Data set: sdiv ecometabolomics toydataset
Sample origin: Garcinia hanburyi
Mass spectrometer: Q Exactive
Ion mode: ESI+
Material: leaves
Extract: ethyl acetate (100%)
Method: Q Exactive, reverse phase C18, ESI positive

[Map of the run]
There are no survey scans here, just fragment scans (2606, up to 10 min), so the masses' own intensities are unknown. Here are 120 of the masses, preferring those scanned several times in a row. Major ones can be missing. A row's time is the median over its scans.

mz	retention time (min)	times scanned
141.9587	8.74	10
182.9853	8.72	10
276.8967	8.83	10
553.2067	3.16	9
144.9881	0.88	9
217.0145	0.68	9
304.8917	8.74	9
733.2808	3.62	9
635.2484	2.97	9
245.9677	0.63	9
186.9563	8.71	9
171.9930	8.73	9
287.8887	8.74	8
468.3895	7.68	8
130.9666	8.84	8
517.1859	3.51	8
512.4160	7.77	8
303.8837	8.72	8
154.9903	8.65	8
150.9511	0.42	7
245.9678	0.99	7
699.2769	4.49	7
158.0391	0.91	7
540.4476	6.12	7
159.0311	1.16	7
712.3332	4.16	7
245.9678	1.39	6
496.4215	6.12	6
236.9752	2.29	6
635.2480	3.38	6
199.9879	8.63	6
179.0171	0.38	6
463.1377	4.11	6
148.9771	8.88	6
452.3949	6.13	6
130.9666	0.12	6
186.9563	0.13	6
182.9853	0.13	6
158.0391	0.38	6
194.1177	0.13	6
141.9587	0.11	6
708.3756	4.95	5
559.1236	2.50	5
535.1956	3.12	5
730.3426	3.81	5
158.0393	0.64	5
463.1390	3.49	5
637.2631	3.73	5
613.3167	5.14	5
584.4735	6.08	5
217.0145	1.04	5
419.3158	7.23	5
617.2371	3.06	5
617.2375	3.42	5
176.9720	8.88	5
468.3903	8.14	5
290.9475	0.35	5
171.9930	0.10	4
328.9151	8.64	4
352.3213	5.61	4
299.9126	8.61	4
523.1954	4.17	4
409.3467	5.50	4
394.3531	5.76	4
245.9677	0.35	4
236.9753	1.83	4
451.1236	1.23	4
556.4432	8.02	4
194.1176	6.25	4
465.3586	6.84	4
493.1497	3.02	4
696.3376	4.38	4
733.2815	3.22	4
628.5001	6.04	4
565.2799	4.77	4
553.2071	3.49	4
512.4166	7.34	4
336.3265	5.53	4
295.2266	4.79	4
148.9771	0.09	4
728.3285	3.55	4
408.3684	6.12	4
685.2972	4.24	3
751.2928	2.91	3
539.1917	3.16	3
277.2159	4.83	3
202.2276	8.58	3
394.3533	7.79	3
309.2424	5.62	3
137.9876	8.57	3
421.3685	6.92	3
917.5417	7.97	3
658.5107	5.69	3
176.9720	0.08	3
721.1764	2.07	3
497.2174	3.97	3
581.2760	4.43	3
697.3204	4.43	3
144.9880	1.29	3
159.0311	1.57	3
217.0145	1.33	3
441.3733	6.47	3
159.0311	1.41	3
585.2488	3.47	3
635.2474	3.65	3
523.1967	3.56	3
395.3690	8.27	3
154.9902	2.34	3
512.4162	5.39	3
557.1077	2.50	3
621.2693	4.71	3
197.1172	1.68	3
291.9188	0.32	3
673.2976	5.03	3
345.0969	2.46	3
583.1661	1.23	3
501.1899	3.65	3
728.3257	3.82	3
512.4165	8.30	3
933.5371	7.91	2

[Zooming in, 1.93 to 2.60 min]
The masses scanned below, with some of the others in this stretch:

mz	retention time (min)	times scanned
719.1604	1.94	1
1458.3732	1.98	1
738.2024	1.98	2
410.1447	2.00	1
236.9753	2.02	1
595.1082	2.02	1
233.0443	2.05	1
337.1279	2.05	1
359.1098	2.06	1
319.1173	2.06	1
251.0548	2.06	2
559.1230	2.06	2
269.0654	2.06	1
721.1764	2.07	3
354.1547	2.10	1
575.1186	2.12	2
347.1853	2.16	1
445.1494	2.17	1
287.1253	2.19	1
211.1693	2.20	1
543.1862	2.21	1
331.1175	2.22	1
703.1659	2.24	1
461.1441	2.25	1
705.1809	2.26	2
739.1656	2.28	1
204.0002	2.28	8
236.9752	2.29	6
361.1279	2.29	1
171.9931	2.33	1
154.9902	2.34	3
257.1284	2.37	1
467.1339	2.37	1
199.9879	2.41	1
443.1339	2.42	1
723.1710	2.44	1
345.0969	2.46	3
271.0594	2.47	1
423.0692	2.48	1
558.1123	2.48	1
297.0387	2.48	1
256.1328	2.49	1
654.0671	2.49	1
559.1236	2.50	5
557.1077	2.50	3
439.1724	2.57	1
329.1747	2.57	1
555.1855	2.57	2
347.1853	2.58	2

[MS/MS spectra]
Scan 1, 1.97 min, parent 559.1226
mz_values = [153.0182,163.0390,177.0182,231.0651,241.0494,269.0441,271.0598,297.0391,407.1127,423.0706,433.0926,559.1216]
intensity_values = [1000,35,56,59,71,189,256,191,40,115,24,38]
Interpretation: Ion formula C30H23O11+; adduct and structure open.
Peaks:
  153.0182: C7H5O4+
  177.0182: C9H5O4+
  231.0651: C13H11O4+
  241.0494: C14H9O4+
  269.0441: C15H9O5+
  271.0598: C15H11O5+
  297.0391: C16H9O6+
  407.1127: C23H19O7+ (loss of C7H4O4)
  423.0706: C22H15O9+ (loss of C8H8O2)
  559.1216: precursor

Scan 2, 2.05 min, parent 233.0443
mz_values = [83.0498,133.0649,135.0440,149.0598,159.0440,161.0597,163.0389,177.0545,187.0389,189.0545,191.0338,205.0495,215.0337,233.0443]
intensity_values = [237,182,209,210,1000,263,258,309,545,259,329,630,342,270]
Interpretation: Level 3: related to the [M+H]+ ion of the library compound, Cc1oc(=O)c2c(O)cc(O)c(C=O)c2c1C, with -H2 (-2.0157 Da). Likely C12H8O5, observed as [M+H]+. Treat the relationship as a lead only.
Peaks:
  133.0649: C9H9O+ (loss of C3O4)
  135.0440: C8H7O2+ (loss of C4H2O3)
  149.0598: C9H9O2+ (loss of C3O3)
  159.0440: C10H7O2+ (loss of C2H2O3)
  161.0597: C10H9O2+ (loss of C2O3)
  163.0389: C9H7O3+ (loss of C3H2O2)
  177.0545: C10H9O3+ (loss of C2O2)
  187.0389: C11H7O3+ (loss of CH2O2)
  189.0545: C11H9O3+ (loss of CO2)
  191.0338: C10H7O4+ (loss of C2H2O)
  205.0495: C11H9O4+ (loss of CO)
  215.0337: C12H7O4+ (loss of H2O)
  233.0443: precursor

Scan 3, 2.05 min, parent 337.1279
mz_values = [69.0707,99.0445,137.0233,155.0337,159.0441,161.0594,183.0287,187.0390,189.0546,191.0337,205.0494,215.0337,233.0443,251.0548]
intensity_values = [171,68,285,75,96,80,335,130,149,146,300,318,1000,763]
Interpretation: Ion C17H21O7+, likely [M+H]+ of C17H20O7; structure open.
Peaks:
  69.0707: C5H9+
  99.0445: C5H7O2+
  137.0233: C7H5O3+
  155.0337: C7H7O4+ (loss of C10H14O3)
  159.0441: C10H7O2+ (loss of C7H14O5)
  161.0594: C10H9O2+ (loss of C7H12O5)
  183.0287: C8H7O5+ (loss of C9H14O2)
  187.0390: C11H7O3+ (loss of C6H14O4)
  189.0546: C11H9O3+ (loss of C6H12O4)
  191.0337: C10H7O4+ (loss of C7H14O3)
  205.0494: C11H9O4+ (loss of C6H12O3)
  233.0443: C12H9O5+ (loss of C5H12O2)
  251.0548: C12H11O6+ (loss of C5H10O)

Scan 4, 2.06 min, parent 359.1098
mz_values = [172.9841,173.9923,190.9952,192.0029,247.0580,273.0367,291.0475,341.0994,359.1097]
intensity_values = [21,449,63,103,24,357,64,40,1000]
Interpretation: Appears at about the same time as scan 3, and the two masses fit one molecule, C17H20O7, as [M+H]+ there and [M+Na]+ here. That would make the ion C17H20NaO7+.
Peaks:
  190.9952: C7H4NaO5+ (loss of C10H16O2)
  192.0029: C7H5NaO5+•
  247.0580: C11H12NaO5+ (loss of C6H8O2)
  273.0367: C12H10NaO6+ (loss of C5H10O)
  291.0475: C12H12NaO7+ (loss of C5H8)
  341.0994: C17H18NaO6+ (loss of H2O)
  359.1097: precursor

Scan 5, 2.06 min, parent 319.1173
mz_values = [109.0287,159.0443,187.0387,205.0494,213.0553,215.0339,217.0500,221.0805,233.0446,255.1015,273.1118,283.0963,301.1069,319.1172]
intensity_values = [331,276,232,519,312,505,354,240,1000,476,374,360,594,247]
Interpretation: Elutes with scan 3, and the two masses fit one molecule, C17H20O7, as [M+H]+ there and [M+H-H2O]+ here. That would make the ion C17H19O6+.
Peaks:
  109.0287: C6H5O2+
  159.0443: C10H7O2+ (loss of C7H12O4)
  187.0387: C11H7O3+ (loss of C6H12O3)
  205.0494: C11H9O4+ (loss of C6H10O2)
  213.0553: C13H9O3+ (loss of C4H10O3)
  215.0339: C12H7O4+ (loss of C5H12O2)
  217.0500: C12H9O4+ (loss of C5H10O2)
  221.0805: C12H13O4+ (loss of C5H6O2)
  233.0446: C12H9O5+ (loss of C5H10O)
  255.1015: C16H15O3+ (loss of CH2O2 + H2O)
  273.1118: C16H17O4+ (loss of CH2O2)
  283.0963: C17H15O4+ (loss of 2 H2O)
  301.1069: C17H17O5+ (loss of H2O)
  319.1172: precursor

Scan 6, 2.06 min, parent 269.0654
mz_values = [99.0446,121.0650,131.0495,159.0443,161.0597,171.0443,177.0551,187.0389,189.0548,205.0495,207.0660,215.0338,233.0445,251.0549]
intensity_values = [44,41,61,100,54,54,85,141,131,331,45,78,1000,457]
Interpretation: Ion C12H13O7+, likely [M+H]+ of C12H12O7; structure open.
Peaks:
  99.0446: C5H7O2+ (loss of C7H6O5)
  121.0650: C8H9O+ (loss of C4H4O6)
  131.0495: C9H7O+ (loss of C3H6O6)
  159.0443: C10H7O2+ (loss of C2H6O5)
  161.0597: C10H9O2+ (loss of C2H4O5)
  171.0443: C11H7O2+
  177.0551: C10H9O3+ (loss of C2H4O4)
  187.0389: C11H7O3+
  189.0548: C11H9O3+ (loss of CH4O4)
  205.0495: C11H9O4+ (loss of CH2O2 + H2O)
  207.0660: C11H11O4+ (loss of CH2O3)
  215.0338: C12H7O4+ (loss of 3 H2O)
  233.0445: C12H9O5+ (loss of 2 H2O)
  251.0549: C12H11O6+ (loss of H2O)

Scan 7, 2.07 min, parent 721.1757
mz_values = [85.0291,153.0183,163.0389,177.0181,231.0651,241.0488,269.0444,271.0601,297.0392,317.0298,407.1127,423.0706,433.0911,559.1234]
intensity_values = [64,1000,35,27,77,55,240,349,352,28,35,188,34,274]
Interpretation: Ion C36H33O16+, likely [M+H]+ of C36H32O16; structure open. Class: Flavonoids.
Peaks:
  85.0291: C4H5O2+
  153.0183: C7H5O4+
  231.0651: C13H11O4+
  241.0488: C14H9O4+
  269.0444: C15H9O5+
  271.0601: C15H11O5+
  297.0392: C16H9O6+
  423.0706: C22H15O9+
  559.1234: C30H23O11+ (loss of C6H10O5)

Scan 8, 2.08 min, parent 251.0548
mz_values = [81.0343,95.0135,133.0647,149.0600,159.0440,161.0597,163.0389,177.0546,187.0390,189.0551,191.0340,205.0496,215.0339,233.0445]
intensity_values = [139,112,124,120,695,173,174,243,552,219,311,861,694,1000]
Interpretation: Comes out with scan 6, and together they fit one molecule, C12H12O7, as [M+H]+ there and [M+H-H2O]+ here. So this ion is probably C12H11O6+.
Peaks:
  81.0343: C5H5O+ (loss of C7H6O5)
  95.0135: C5H3O2+ (loss of C7H8O4)
  133.0647: C9H9O+ (loss of C3H2O5)
  149.0600: C9H9O2+ (loss of C3H2O4)
  159.0440: C10H7O2+ (loss of C2H4O4)
  161.0597: C10H9O2+ (loss of C2H2O4)
  163.0389: C9H7O3+ (loss of C3H4O3)
  177.0546: C10H9O3+ (loss of C2H2O3)
  187.0390: C11H7O3+ (loss of CH2O2 + H2O)
  189.0551: C11H9O3+ (loss of CH2O3)
  191.0340: C10H7O4+ (loss of C2H4O2)
  205.0496: C11H9O4+ (loss of CH2O2)
  215.0339: C12H7O4+ (loss of 2 H2O)
  233.0445: C12H9O5+ (loss of H2O)

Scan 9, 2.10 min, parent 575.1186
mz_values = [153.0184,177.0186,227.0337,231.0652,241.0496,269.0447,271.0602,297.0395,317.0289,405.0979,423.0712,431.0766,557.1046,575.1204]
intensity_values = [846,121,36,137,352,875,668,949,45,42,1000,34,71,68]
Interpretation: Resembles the [M+H]+ spectrum of Kolaflavanone (COc1ccc(C2Oc3c(c(O)cc(O)c3C3C(=O)c4c(O)cc(O)cc4OC3c3ccc(O)cc3)C(=O)C2O)cc1O, m/z 589.1341); the precursor differs by -CH2. So [M+H]+ of C30H22O12. Suggests one CH2 fewer (demethylated form or lower homolog).
Peaks:
  153.0184: C7H5O4+
  177.0186: C9H5O4+
  227.0337: C13H7O4+
  231.0652: C13H11O4+
  241.0496: C14H9O4+
  269.0447: C15H9O5+
  271.0602: C15H11O5+
  297.0395: C16H9O6+
  317.0289: C15H9O8+
  405.0979: C23H17O7+ (loss of C7H6O5)
  423.0712: C22H15O9+ (loss of C8H8O3)
  431.0766: C24H15O8+ (loss of C6H8O4)
  575.1204: precursor

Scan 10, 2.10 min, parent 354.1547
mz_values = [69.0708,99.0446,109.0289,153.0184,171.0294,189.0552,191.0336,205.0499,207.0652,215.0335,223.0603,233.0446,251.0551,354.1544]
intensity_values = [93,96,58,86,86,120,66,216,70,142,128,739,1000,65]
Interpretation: Appears at about the same time as scan 3, and together they fit one molecule, C17H20O7, as [M+H]+ there and [M+NH4]+ here. So this ion is probably C17H24NO7+.
Peaks:
  69.0708: C5H9+
  99.0446: C5H7O2+
  109.0289: C6H5O2+
  153.0184: C7H5O4+
  171.0294: C7H7O5+ (loss of C10H17NO2)
  189.0552: C11H9O3+ (loss of C6H15NO4)
  191.0336: C10H7O4+ (loss of C7H17NO3)
  205.0499: C11H9O4+ (loss of C6H15NO3)
  207.0652: C11H11O4+ (loss of C6H13NO3)
  223.0603: C11H11O5+ (loss of C6H13NO2)
  251.0551: C12H11O6+ (loss of C5H13NO)
  354.1544: precursor

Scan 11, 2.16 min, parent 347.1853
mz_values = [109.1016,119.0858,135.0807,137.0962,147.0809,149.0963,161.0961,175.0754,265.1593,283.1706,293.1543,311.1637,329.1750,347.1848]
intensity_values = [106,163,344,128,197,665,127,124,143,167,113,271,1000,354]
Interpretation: Ion formula C20H27O5+; adduct and structure open.
Peaks:
  109.1016: C8H13+
  119.0858: C9H11+
  135.0807: C9H11O+
  137.0962: C9H13O+
  147.0809: C10H11O+
  149.0963: C10H13O+ (loss of C10H14O4)
  161.0961: C11H13O+ (loss of C9H14O4)
  175.0754: C11H11O2+ (loss of C9H16O3)
  265.1593: C19H21O+
  283.1706: C19H23O2+ (loss of CH2O2 + H2O)
  293.1543: C20H21O2+ (loss of 3 H2O)
  311.1637: C20H23O3+ (loss of 2 H2O)
  329.1750: C20H25O4+ (loss of H2O)
  347.1848: precursor

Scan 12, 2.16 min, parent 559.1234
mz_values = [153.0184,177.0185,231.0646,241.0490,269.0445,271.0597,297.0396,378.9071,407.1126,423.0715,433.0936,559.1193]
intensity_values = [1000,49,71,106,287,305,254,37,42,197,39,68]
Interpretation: Ion formula C30H23O11+; adduct and structure open. Class: Flavonoids.
Peaks:
  153.0184: C7H5O4+
  177.0185: C9H5O4+
  231.0646: C13H11O4+
  241.0490: C14H9O4+
  269.0445: C15H9O5+
  271.0597: C15H11O5+
  297.0396: C16H9O6+
  407.1126: C23H19O7+ (loss of C7H4O4)
  423.0715: C22H15O9+ (loss of C8H8O2)
  559.1193: precursor

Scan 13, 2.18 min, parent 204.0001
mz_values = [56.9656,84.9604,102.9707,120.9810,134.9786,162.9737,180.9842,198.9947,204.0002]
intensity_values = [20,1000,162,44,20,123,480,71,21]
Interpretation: Likely inorganic or metal-containing ion.

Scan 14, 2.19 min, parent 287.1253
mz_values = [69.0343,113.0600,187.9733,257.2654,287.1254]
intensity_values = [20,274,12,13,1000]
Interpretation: Tentative composition C15H20NaO4+.
Peaks:
  69.0343: C4H5O+
  113.0600: C6H9O2+ (loss of C9H11NaO2)
  287.1254: precursor
Possible structures for C15H20O4 [M+Na]+ (probability):
  2-[2-(4-methylphenoxy)ethoxy]ethyl 2-methylprop-2-enoate, C=C(C)C(=O)OCCOCCOc1ccc(C)cc1, p=0.12
  CCOC(=O)CC1CC(C)OC(c2ccccc2)O1, p=0.04
  other, p=0.84

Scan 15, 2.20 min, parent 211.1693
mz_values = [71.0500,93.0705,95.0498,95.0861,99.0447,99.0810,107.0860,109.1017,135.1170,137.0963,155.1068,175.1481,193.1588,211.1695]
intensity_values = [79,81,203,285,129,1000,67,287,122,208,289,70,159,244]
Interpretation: Ion formula C13H23O2+; adduct and structure open.
Peaks:
  71.0500: C4H7O+ (loss of C9H16O)
  93.0705: C7H9+ (loss of C6H14O2)
  95.0498: C6H7O+ (loss of C7H16O)
  95.0861: C7H11+ (loss of C6H12O2)
  99.0447: C5H7O2+ (loss of C8H16)
  99.0810: C6H11O+ (loss of C7H12O)
  107.0860: C8H11+ (loss of C5H12O2)
  109.1017: C8H13+ (loss of C5H10O2)
  135.1170: C10H15+ (loss of C3H8O2)
  137.0963: C9H13O+ (loss of C4H10O)
  155.1068: C9H15O2+ (loss of C4H8)
  175.1481: C13H19+ (loss of 2 H2O)
  193.1588: C13H21O+ (loss of H2O)
  211.1695: precursor

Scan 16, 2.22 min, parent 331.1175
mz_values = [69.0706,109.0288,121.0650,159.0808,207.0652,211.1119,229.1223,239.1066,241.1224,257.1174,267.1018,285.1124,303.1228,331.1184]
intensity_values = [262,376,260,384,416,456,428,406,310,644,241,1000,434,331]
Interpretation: Ion C18H19O6+, likely [M+H]+ of C18H18O6; structure open.
Peaks:
  69.0706: C5H9+
  109.0288: C6H5O2+
  121.0650: C8H9O+
  159.0808: C11H11O+ (loss of C7H8O5)
  207.0652: C11H11O4+ (loss of C7H8O2)
  211.1119: C15H15O+ (loss of C3H4O5)
  229.1223: C15H17O2+ (loss of C3H2O4)
  239.1066: C16H15O2+ (loss of C2H4O4)
  241.1224: C16H17O2+ (loss of C2H2O4)
  257.1174: C16H17O3+ (loss of C2H2O3)
  267.1018: C17H15O3+ (loss of CH2O2 + H2O)
  285.1124: C17H17O4+ (loss of CH2O2)
  303.1228: C17H19O5+ (loss of CO)
  331.1184: precursor
Possible structures for C18H18O6 [M+H]+ (probability):
  CC1=C2CCC(C)CC23C2C(=O)OC(=O)C2C1C1C(=O)OC(=O)C13, p=0.24
  CCCC1C2=C(C(=O)OC2=O)C2C(CC)CC3=C(C(=O)OC3=O)C12, p=0.18
  C=C1C#CC2=C(C)C(OC=O)C(O)C(OC(=O)C(C)=CCC1)C2=O, p=0.16
  CC12CC3=C(CC4CCCCC4C=C1C(=O)OC2=O)C(=O)OC3=O, p=0.07
  Samaderin A, CC1=CC(=O)C2(C)C1=CC(=O)C13COC4(C)C(OC(=O)C41)C(O)C23, p=0.05
  other, p=0.30

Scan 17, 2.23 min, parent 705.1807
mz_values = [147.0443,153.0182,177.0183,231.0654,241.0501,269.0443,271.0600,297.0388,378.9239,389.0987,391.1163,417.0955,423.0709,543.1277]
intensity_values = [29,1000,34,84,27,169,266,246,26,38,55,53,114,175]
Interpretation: Ion C36H33O15+, likely [M+H]+ of C36H32O15; structure open. Class: Flavonoids.
Peaks:
  153.0182: C7H5O4+
  231.0654: C13H11O4+
  269.0443: C15H9O5+
  271.0600: C15H11O5+
  297.0388: C16H9O6+
  423.0709: C22H15O9+
  543.1277: C30H23O10+ (loss of C6H10O5)

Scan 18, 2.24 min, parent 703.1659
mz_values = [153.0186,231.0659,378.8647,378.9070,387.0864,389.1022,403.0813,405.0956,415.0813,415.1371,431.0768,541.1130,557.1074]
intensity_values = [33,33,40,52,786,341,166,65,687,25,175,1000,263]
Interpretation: Tentative composition C36H31O15+.
Peaks:
  387.0864: C23H15O6+
  389.1022: C23H17O6+
  403.0813: C23H15O7+
  405.0956: C23H17O7+
  415.0813: C24H15O7+
  431.0768: C24H15O8+
  541.1130: C30H21O10+ (loss of C6H10O5)
  557.1074: C30H21O11+ (loss of C6H10O4)

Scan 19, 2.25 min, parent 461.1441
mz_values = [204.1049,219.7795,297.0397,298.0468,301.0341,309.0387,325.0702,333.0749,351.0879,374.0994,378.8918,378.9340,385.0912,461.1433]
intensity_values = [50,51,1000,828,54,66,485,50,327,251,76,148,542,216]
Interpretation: Formula C23H24O10 ([M+H]+), rings plus double bonds: 12. No structure assigned.
Peaks:
  297.0397: C16H9O6+ (loss of C7H16O4)
  298.0468: C16H10O6+•
  301.0341: C15H9O7+ (loss of C8H16O3)
  325.0702: C18H13O6+ (loss of C5H12O4)
  333.0749: C20H13O5+
  351.0879: C20H15O6+
  374.0994: C19H18O8+•
  385.0912: C20H17O8+ (loss of C3H8O2)
  461.1433: precursor

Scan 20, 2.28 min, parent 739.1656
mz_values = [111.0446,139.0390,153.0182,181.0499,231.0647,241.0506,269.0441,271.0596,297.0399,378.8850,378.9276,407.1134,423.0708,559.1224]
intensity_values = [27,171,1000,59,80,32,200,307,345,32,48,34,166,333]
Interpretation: Tentative formulas, best first: C39H31O15+, score 0.51. The first would be C39H30O15 as [M+H]+. Assuming C39H31O15+: assigned product ions: 559.1224 C30H23O11+, 423.0708 C22H15O9+, 297.0399 C16H9O6+, 271.0596 C15H11O5+, 269.0441 C15H9O5+, 231.0647 C13H11O4+, 181.0499 C9H9O4+, 153.0182 C7H5O4+, 139.0390 C7H7O3+. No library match.

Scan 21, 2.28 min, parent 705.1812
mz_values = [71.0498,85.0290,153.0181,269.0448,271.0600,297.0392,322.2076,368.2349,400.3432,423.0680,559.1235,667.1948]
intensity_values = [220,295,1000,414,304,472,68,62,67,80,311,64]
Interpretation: Ion C36H33O15+, likely [M+H]+ of C36H32O15; structure open. Class: Flavonoids.
Peaks:
  71.0498: C4H7O+
  85.0290: C4H5O2+
  153.0181: C7H5O4+
  269.0448: C15H9O5+
  271.0600: C15H11O5+
  297.0392: C16H9O6+
  559.1235: C30H23O11+ (loss of C6H10O4)

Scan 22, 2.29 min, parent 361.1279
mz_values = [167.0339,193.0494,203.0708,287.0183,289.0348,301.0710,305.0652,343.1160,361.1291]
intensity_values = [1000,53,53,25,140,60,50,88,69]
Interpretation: Tentative composition C19H21O7+.
Peaks:
  167.0339: C8H7O4+ (loss of C11H14O3)
  193.0494: C10H9O4+ (loss of C9H12O3)
  203.0708: C12H11O3+ (loss of C7H10O4)
  289.0348: C14H9O7+ (loss of C5H12)
  301.0710: C16H13O6+ (loss of C3H8O)
  305.0652: C15H13O7+ (loss of C4H8)
  361.1291: precursor
Possible structures for C19H20O7 [M+H]+ (probability):
  COc1cc(O)c2c(c1)OC(c1c(OC)cc(OC)cc1OC)CC2=O, p=0.08
  COc1cc(O)c2c(c1)OC(c1ccc(OC)c(OC)c1)C(OC)C2=O, p=0.05
  COc1cc(C=CC(=O)c2c(O)cc(O)cc2OC)cc(OC)c1OC, p=0.03
  other, p=0.84

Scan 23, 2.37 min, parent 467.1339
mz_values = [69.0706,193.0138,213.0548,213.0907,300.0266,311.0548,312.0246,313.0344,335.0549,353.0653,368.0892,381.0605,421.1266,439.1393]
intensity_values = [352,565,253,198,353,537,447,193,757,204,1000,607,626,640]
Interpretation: Tentative composition C25H23O9+.
Peaks:
  69.0706: C5H9+
  193.0138: C9H5O5+
  213.0548: C13H9O3+
  213.0907: C14H13O2+
  300.0266: C15H8O7+•
  311.0548: C17H11O6+ (loss of C8H12O3)
  313.0344: C16H9O7+ (loss of C9H14O2)
  335.0549: C19H11O6+ (loss of C6H12O3)
  353.0653: C19H13O7+ (loss of C6H10O2)
  368.0892: C20H16O7+•
  381.0605: C20H13O8+ (loss of C5H10O)
  439.1393: C24H23O8+ (loss of CO)

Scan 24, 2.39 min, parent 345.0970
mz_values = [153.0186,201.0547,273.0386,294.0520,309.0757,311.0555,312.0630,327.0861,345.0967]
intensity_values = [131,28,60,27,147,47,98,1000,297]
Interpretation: Ion C18H17O7+, likely [M+H]+ of C18H16O7; structure open.
Peaks:
  153.0186: C7H5O4+ (loss of C11H12O3)
  273.0386: C14H9O6+ (loss of C4H8O)
  309.0757: C18H13O5+ (loss of 2 H2O)
  311.0555: C17H11O6+
  327.0861: C18H15O6+ (loss of H2O)
  345.0967: precursor

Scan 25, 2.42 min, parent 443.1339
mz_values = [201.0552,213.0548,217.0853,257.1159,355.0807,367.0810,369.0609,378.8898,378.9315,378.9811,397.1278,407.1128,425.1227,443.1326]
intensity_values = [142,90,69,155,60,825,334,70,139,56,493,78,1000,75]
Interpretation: Ion C23H23O9+, likely [M+H]+ of C23H22O9; structure open.
Peaks:
  201.0552: C12H9O3+
  213.0548: C13H9O3+
  217.0853: C13H13O3+
  355.0807: C19H15O7+ (loss of C4H8O2)
  367.0810: C20H15O7+ (loss of C3H8O2)
  369.0609: C19H13O8+ (loss of C4H10O)
  397.1278: C22H21O7+ (loss of CH2O2)
  407.1128: C23H19O7+ (loss of 2 H2O)
  425.1227: C23H21O8+ (loss of H2O)
  443.1326: precursor
Possible structures for C23H22O9 [M+H]+ (probability):
  COc1c2c(cc3oc4c(C(O)CC(C)(C)O)ccc(O)c4c(=O)c13)OC1OC=CC21O, p=0.31
  other, p=0.69

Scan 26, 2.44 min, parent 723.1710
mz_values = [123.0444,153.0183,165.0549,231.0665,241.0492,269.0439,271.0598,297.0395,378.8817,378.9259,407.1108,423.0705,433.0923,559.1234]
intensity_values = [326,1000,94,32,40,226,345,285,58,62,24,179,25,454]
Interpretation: Tentative formulas, best first: C30H36NaO19+, score 0.11. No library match.

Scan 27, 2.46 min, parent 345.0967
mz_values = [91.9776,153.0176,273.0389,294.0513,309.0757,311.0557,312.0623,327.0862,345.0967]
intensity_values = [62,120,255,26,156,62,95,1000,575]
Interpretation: Ion C18H17O7+, likely [M+H]+ of C18H16O7; structure open. Class: Benzopyrans.
Peaks:
  273.0389: C14H9O6+ (loss of C4H8O)
  309.0757: C18H13O5+ (loss of 2 H2O)
  311.0557: C17H11O6+
  327.0862: C18H15O6+ (loss of H2O)
  345.0967: precursor

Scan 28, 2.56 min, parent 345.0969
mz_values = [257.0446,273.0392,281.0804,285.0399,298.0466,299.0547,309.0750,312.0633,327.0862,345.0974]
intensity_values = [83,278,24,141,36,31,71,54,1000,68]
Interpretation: Ion C18H17O7+, likely [M+H]+ of C18H16O7; structure open. Class: Benzopyrans.
Peaks:
  257.0446: C14H9O5+ (loss of C4H8O2)
  273.0392: C14H9O6+ (loss of C4H8O)
  285.0399: C15H9O6+ (loss of C3H8O)
  309.0750: C18H13O5+ (loss of 2 H2O)
  327.0862: C18H15O6+ (loss of H2O)
  345.0974: precursor

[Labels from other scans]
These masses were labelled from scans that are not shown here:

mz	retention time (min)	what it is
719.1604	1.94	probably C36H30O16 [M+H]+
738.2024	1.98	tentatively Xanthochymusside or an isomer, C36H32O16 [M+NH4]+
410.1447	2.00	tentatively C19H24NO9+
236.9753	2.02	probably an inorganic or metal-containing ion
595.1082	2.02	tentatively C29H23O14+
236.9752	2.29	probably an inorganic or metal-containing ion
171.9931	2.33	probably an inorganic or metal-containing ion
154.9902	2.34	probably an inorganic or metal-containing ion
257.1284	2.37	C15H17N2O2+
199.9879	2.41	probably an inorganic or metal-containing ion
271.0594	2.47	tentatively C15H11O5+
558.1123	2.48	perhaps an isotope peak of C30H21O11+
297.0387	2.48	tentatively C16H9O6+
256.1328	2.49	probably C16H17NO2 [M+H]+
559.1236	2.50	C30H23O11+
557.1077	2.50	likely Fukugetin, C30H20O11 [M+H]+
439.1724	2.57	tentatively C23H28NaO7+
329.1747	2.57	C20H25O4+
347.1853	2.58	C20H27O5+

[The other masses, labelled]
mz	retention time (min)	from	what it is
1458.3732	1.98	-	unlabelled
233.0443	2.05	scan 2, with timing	probably [M+H-2H2O]+ of the molecule that gives 269.0654 (C12H12O7)
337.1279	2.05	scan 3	probably C17H20O7 [M+H]+
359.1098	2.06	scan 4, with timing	probably [M+Na]+ of the molecule that gives 337.1279 (C17H20O7)
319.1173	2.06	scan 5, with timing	probably [M+H-H2O]+ of the molecule that gives 337.1279 (C17H20O7)
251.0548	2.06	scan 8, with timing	probably [M+H-H2O]+ of the molecule that gives 269.0654 (C12H12O7)
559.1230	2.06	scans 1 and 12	C30H23O11+
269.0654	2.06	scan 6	probably C12H12O7 [M+H]+
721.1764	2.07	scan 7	probably C36H32O16 [M+H]+
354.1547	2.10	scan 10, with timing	probably [M+NH4]+ of the molecule that gives 337.1279 (C17H20O7)
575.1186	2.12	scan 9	probably C30H22O12 [M+H]+
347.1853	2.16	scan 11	C20H27O5+
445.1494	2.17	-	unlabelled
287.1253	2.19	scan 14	tentatively C15H20NaO4+
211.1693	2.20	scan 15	C13H23O2+
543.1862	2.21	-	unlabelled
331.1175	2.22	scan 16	probably C18H18O6 [M+H]+
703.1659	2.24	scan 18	tentatively C36H31O15+
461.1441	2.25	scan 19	probably C23H24O10 [M+H]+
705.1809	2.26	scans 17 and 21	probably C36H32O15 [M+H]+
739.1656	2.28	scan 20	unlabelled
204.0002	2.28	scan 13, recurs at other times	probably an inorganic or metal-containing ion (perhaps background, or a peak's tail)
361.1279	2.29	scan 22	tentatively C19H21O7+
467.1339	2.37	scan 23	tentatively C25H23O9+
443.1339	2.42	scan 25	probably C23H22O9 [M+H]+
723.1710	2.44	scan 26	unlabelled
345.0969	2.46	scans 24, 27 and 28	probably C18H16O7 [M+H]+
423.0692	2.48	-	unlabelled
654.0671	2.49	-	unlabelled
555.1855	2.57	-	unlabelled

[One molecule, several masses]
- At 2.05 min, 4 masses probably come from one molecule, C17H20O7: 337.1279 [M+H]+, 359.1098 [M+Na]+, 354.1547 [M+NH4]+ and 319.1173 [M+H-H2O]+.
- At 2.06 min, 3 masses probably come from one molecule, C12H12O7: 269.0654 [M+H]+, 251.0548 [M+H-H2O]+ and 233.0443 [M+H-2H2O]+.